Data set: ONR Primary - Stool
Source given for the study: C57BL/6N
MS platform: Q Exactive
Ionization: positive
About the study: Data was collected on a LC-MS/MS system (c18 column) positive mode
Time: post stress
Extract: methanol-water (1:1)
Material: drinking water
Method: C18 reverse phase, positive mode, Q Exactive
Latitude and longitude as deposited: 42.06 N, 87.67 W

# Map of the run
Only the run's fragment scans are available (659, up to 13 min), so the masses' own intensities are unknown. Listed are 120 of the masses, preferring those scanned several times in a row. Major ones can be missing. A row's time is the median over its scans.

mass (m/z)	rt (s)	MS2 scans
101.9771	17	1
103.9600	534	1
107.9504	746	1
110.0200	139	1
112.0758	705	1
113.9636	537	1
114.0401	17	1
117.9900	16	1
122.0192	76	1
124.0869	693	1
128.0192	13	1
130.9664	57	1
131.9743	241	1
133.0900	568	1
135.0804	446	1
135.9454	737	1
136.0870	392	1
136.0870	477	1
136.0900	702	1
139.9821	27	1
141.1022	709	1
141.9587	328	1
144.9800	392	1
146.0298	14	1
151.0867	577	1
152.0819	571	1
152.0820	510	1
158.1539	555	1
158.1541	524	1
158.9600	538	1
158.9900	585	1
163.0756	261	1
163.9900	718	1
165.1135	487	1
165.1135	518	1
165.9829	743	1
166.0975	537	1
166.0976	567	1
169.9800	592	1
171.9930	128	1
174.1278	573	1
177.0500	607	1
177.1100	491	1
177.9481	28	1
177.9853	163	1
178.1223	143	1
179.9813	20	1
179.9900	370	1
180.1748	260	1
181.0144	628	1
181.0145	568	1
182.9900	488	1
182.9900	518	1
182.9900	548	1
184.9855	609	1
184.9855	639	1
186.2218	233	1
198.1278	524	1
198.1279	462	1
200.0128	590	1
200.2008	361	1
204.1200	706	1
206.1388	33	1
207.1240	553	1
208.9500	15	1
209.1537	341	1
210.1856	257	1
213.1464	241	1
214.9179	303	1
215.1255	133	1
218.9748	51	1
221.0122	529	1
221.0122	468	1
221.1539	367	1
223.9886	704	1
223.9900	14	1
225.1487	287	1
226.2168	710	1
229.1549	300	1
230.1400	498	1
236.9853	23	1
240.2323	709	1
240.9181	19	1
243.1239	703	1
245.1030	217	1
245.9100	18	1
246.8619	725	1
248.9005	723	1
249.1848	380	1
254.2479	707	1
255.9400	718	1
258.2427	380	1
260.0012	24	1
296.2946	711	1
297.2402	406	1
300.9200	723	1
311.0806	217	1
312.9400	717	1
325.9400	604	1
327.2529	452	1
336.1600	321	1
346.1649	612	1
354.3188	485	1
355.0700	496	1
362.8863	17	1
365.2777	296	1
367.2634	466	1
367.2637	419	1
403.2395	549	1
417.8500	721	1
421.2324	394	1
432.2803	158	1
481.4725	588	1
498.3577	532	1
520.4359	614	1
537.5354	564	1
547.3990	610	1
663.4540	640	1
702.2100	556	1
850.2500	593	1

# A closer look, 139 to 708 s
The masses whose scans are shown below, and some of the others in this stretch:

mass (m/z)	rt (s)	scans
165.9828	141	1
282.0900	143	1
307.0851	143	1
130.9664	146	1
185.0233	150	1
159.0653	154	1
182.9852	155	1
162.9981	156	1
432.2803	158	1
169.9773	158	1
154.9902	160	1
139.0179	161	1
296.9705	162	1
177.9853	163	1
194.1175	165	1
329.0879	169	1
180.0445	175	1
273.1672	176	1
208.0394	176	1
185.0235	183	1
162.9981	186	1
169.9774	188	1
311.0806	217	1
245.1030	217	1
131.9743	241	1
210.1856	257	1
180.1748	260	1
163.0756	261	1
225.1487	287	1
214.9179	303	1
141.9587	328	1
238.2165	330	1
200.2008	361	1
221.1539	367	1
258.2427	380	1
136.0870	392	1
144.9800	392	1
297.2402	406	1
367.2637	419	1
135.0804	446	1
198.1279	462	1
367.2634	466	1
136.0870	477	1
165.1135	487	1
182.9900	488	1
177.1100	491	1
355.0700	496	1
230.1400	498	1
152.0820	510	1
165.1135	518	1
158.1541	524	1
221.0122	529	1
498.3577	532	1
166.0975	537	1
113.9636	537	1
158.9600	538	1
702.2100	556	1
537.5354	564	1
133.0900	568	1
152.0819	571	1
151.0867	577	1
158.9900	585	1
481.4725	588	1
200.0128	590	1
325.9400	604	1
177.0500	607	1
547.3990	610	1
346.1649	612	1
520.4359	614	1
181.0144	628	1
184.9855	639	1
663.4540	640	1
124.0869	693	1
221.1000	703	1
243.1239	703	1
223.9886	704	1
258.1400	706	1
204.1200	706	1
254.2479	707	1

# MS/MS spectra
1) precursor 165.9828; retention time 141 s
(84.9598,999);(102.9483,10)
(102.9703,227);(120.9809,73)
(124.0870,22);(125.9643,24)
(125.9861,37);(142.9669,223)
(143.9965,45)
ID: Reads as inorganic or metal-containing ion. Estimated probability 0.80.

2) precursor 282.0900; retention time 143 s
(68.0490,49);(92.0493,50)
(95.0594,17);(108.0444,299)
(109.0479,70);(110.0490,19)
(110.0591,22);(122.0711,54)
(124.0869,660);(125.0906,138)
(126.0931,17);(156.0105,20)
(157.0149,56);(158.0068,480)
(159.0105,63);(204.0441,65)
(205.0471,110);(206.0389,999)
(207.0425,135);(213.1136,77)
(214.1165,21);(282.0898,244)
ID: Not annotated.

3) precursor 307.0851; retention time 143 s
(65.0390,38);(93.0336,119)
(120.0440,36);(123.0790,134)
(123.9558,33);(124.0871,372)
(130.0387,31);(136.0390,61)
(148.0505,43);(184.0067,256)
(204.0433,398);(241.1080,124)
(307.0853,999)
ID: [M+H]+ of C13H14N4O3S, probably Cc1cc(C)nc(NS(=O)(=O)c2ccc(NC=O)cc2)n1. Estimated probability 0.72.
Possible structures for C13H14N4O3S [M+H]+ (probability): 0.72 Cc1cc(C)nc(NS(=O)(=O)c2ccc(NC=O)cc2)n1; 0.28 not listed
Fragment ions: 65.0390 C5H5+; 93.0336 C6H5O+; 120.0440 C7H6NO+ (piece *c1ccc(NC=O)cc1); 123.0790 C6H9N3+•; 124.0871 C6H10N3+ (piece *Nc1nc(C)cc(C)n1); 136.0390 C7H6NO2+; 148.0505 C7H6N3O+; 184.0067 C7H6NO3S+ (piece *S(=O)(=O)c1ccc(NC=O)cc1); 204.0433 C6H10N3O3S+; 241.1080 C13H13N4O+ (loss of H2O2S); 307.0853 C13H15N4O3S+ (precursor)

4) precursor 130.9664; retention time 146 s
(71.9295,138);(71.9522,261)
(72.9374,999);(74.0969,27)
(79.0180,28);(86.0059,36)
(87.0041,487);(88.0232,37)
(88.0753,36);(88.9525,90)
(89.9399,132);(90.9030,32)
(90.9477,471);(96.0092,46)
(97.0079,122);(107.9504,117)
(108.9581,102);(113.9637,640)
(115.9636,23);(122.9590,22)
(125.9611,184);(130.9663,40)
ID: Reads as inorganic or metal-containing ion. Estimated probability 0.80.

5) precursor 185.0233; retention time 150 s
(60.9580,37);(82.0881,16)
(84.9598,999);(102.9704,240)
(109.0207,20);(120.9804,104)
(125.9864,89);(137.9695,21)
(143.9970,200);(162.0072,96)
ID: Likely calcium adduct ion: CaC5H9N2O3+. Estimated probability 0.93.

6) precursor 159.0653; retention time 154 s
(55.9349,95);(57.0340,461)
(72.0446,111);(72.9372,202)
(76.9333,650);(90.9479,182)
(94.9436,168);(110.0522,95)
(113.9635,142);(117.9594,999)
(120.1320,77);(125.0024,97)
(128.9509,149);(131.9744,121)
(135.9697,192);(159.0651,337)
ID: Ion formula probably C7H11O4+. This scan alone may not settle the call. Some main peaks are unassigned, so the spectrum may be mixed.

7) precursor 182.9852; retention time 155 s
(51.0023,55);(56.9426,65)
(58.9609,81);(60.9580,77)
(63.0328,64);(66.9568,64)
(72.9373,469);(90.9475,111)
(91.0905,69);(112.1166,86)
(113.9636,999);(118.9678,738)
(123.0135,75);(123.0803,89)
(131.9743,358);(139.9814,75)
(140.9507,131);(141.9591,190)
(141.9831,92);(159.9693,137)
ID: Reads as inorganic or metal-containing ion. Estimated probability 0.80.

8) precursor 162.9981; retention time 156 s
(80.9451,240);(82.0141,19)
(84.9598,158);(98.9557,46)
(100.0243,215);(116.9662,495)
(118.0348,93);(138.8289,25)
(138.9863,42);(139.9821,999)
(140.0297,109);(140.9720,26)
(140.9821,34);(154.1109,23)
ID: Reads as inorganic or metal-containing ion. Estimated probability 0.80.

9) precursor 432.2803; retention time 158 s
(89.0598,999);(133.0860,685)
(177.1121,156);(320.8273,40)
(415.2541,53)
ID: [M+NH4]+ of C18H38O10, probably Nonaethylene glycol, OCCOCCOCCOCCOCCOCCOCCOCCOCCO. Estimated probability 0.88. Likely class: Organooxygen compounds.
Possible structures for C18H38O10 [M+NH4]+ (probability): 0.88 Nonaethylene glycol, OCCOCCOCCOCCOCCOCCOCCOCCOCCO; 0.12 not listed
Fragment ions: 89.0598 C4H9O2+ (piece *CCOCCO); 133.0860 C6H13O3+ (piece *CCOCCOCCO); 177.1121 C8H17O4+ (piece *CCOCCOCCOCCO); 415.2541 C18H39O10+ (loss of NH3)

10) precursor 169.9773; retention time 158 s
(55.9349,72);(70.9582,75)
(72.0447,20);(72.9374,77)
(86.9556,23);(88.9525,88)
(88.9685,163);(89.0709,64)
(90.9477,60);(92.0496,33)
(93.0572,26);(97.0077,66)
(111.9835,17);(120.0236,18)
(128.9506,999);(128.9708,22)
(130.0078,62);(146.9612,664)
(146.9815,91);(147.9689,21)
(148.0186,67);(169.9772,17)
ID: Reads as inorganic or metal-containing ion. Estimated probability 0.80.

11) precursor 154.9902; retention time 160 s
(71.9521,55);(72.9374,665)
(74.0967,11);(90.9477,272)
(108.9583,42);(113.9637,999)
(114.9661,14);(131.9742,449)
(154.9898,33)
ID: Reads as inorganic or metal-containing ion. Estimated probability 0.80.

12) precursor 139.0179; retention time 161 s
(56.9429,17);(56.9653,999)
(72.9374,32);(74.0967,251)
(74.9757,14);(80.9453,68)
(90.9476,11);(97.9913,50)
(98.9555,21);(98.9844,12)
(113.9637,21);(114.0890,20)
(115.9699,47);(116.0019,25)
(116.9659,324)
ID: Reads as inorganic or metal-containing ion. Estimated probability 0.80.

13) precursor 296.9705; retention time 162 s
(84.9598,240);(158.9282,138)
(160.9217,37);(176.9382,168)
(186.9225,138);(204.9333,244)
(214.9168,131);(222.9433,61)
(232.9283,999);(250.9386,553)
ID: Reads as inorganic or metal-containing ion. Estimated probability 0.80.

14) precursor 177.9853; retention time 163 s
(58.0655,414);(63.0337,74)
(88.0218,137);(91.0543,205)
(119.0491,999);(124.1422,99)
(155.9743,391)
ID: Not annotated.

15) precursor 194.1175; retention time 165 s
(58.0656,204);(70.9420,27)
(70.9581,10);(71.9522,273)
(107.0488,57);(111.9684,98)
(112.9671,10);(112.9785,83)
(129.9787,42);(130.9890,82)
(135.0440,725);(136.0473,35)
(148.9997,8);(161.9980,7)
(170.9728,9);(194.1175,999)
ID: Likely formula C11H16NO2 ([M]+, ion C11H16NO2+). Estimated probability 0.81.
Possible structures for C11H16NO2 [M]+ (probability): 0.48 (4-carboxyphenyl)methyl-trimethylazanium, C[N+](C)(C)Cc1ccc(C(=O)O)cc1; 0.03 (3-carboxyphenyl)methyl-trimethylazanium, C[N+](C)(C)Cc1cccc(C(=O)O)c1; 0.49 not listed
Fragment ions: 58.0656 C3H8N+; 107.0488 C7H7O+ (loss of C4H9NO); 135.0440 C8H7O2+ (loss of C3H9N); 194.1175 C11H16NO2+ (precursor)

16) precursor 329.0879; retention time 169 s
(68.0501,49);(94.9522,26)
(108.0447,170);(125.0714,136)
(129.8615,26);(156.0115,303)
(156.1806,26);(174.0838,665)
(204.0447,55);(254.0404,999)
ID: Unknown.

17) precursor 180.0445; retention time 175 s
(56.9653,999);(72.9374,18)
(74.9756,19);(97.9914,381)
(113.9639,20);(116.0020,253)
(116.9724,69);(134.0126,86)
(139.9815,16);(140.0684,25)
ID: Likely calcium adduct ion: CaC6H10N3O+. Estimated probability 0.94.

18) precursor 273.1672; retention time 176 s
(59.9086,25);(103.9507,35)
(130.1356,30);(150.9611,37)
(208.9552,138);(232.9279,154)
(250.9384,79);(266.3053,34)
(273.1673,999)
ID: Reads as inorganic or metal-containing ion. This scan alone may not settle the call. Estimated probability 0.78.

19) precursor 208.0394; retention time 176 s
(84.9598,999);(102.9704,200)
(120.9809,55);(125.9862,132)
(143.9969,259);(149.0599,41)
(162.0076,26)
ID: Likely calcium adduct ion: CaC7H10N3O2+. Estimated probability 0.80.

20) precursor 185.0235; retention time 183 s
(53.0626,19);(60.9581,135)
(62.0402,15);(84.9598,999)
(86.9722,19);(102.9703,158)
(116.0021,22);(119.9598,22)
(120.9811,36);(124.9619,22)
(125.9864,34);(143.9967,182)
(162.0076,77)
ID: Reads as inorganic or metal-containing ion. Estimated probability 0.80.

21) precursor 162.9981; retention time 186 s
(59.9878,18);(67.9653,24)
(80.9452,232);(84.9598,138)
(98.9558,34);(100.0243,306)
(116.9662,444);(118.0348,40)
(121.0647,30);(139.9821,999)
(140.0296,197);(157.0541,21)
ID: Reads as inorganic or metal-containing ion. Estimated probability 0.80.

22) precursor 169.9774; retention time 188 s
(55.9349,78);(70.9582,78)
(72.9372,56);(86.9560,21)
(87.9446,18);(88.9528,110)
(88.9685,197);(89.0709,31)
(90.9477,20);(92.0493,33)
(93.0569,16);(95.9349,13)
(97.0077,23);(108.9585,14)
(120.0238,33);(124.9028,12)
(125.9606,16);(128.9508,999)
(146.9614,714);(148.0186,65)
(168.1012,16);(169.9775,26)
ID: Reads as inorganic or metal-containing ion. Estimated probability 0.80.

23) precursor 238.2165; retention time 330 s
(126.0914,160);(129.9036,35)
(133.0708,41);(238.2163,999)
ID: Ion formula C15H28NO+; adduct and structure open. Estimated probability 0.92.
Fragment ions: 126.0914 C7H12NO+; 238.2163 C15H28NO+ (precursor)

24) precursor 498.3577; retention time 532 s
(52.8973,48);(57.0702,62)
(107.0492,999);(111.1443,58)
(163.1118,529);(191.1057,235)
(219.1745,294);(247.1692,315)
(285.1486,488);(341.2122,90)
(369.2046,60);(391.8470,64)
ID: Ion formula C31H48NO4+; adduct and structure open. Estimated probability 0.98.
Fragment ions: 57.0702 C4H9+; 107.0492 C7H7O+; 163.1118 C11H15O+; 191.1057 C12H15O2+; 219.1745 C15H23O+; 247.1692 C16H23O2+; 285.1486 C18H21O3+; 369.2046 C23H29O4+

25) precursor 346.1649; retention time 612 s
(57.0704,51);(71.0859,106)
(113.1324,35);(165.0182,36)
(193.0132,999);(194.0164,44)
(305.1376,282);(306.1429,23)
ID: Formula only (level 4): ion C19H24NO5+; adduct uncertain.
Fragment ions: 57.0704 C4H9+; 71.0859 C5H11+; 193.0132 C9H5O5+; 305.1376 C17H21O5+ (loss of C2H3N)

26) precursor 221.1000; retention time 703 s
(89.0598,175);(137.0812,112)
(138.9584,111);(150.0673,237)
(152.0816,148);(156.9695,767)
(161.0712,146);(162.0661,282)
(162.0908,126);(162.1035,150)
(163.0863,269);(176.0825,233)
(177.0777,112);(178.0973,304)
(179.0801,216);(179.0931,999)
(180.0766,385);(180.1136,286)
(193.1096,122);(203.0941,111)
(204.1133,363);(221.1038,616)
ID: Not annotated.

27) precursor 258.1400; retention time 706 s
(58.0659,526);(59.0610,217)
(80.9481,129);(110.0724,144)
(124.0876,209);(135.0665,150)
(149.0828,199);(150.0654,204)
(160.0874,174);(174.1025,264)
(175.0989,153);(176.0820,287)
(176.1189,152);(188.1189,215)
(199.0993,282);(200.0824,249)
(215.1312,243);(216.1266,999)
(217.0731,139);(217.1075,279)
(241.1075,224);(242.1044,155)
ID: No annotation.

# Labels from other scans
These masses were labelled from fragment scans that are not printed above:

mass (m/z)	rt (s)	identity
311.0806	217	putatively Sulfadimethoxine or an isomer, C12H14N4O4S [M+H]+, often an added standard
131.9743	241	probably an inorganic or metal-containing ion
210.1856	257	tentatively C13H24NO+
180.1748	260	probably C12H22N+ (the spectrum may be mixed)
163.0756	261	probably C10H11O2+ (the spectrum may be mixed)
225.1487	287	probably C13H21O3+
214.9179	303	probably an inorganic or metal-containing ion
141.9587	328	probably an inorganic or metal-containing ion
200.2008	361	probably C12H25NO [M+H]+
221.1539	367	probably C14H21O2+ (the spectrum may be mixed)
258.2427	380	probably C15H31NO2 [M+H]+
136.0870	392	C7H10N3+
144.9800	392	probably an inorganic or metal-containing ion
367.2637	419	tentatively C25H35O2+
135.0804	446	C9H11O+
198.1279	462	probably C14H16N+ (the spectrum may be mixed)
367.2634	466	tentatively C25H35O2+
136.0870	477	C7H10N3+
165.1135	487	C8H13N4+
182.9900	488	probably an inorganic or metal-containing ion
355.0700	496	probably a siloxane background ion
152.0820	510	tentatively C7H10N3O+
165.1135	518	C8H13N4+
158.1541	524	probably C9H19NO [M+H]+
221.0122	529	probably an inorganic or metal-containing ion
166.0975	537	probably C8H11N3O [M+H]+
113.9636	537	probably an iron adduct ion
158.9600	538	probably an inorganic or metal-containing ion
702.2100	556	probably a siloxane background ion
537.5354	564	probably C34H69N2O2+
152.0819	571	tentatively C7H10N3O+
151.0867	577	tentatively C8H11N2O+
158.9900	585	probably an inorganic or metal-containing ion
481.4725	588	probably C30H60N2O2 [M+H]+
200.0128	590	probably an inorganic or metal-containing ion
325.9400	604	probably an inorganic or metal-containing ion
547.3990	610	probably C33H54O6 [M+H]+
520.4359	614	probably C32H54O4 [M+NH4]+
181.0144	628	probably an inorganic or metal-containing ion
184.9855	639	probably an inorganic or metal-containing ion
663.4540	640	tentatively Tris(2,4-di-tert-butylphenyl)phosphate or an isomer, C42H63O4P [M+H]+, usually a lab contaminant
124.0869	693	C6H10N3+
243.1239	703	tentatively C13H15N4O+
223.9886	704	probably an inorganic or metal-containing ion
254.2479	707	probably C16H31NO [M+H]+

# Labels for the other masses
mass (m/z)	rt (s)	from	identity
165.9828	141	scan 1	probably an inorganic or metal-containing ion
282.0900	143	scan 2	unknown
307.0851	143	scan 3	likely Cc1cc(C)nc(NS(=O)(=O)c2ccc(NC=O)cc2)n1, C13H14N4O3S [M+H]+
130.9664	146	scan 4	probably an inorganic or metal-containing ion
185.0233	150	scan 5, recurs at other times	probably a calcium adduct ion (perhaps background, or a peak's tail)
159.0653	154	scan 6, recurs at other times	tentatively C7H11O4+ (the spectrum may be mixed) (perhaps background, or a peak's tail)
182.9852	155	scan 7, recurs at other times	probably an inorganic or metal-containing ion (perhaps background, or a peak's tail)
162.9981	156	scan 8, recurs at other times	probably an inorganic or metal-containing ion (perhaps background, or a peak's tail)
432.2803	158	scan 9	likely Nonaethylene glycol, C18H38O10 [M+NH4]+, usually a lab contaminant
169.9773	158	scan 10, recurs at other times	probably an inorganic or metal-containing ion (perhaps background, or a peak's tail)
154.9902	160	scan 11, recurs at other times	probably an inorganic or metal-containing ion (perhaps background, or a peak's tail)
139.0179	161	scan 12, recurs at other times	probably an inorganic or metal-containing ion (perhaps background, or a peak's tail)
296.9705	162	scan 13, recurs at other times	probably an inorganic or metal-containing ion (perhaps background, or a peak's tail)
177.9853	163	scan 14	unknown
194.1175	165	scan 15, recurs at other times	probably C11H16NO2 [M]+ (perhaps background, or a peak's tail)
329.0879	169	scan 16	unknown
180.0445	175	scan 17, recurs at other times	probably a calcium adduct ion (perhaps background, or a peak's tail)
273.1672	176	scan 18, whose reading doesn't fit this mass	unknown
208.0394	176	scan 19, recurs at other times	probably a calcium adduct ion (perhaps background, or a peak's tail)
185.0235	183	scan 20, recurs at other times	probably an inorganic or metal-containing ion (perhaps background, or a peak's tail)
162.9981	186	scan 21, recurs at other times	probably an inorganic or metal-containing ion (perhaps background, or a peak's tail)
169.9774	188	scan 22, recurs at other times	probably an inorganic or metal-containing ion (perhaps background, or a peak's tail)
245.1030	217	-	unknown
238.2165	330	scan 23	C15H28NO+
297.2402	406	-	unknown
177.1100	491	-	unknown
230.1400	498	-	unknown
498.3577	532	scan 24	C31H48NO4+
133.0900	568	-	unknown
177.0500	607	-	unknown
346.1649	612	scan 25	C19H24NO5+
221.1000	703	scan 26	unknown
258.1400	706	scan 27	unknown
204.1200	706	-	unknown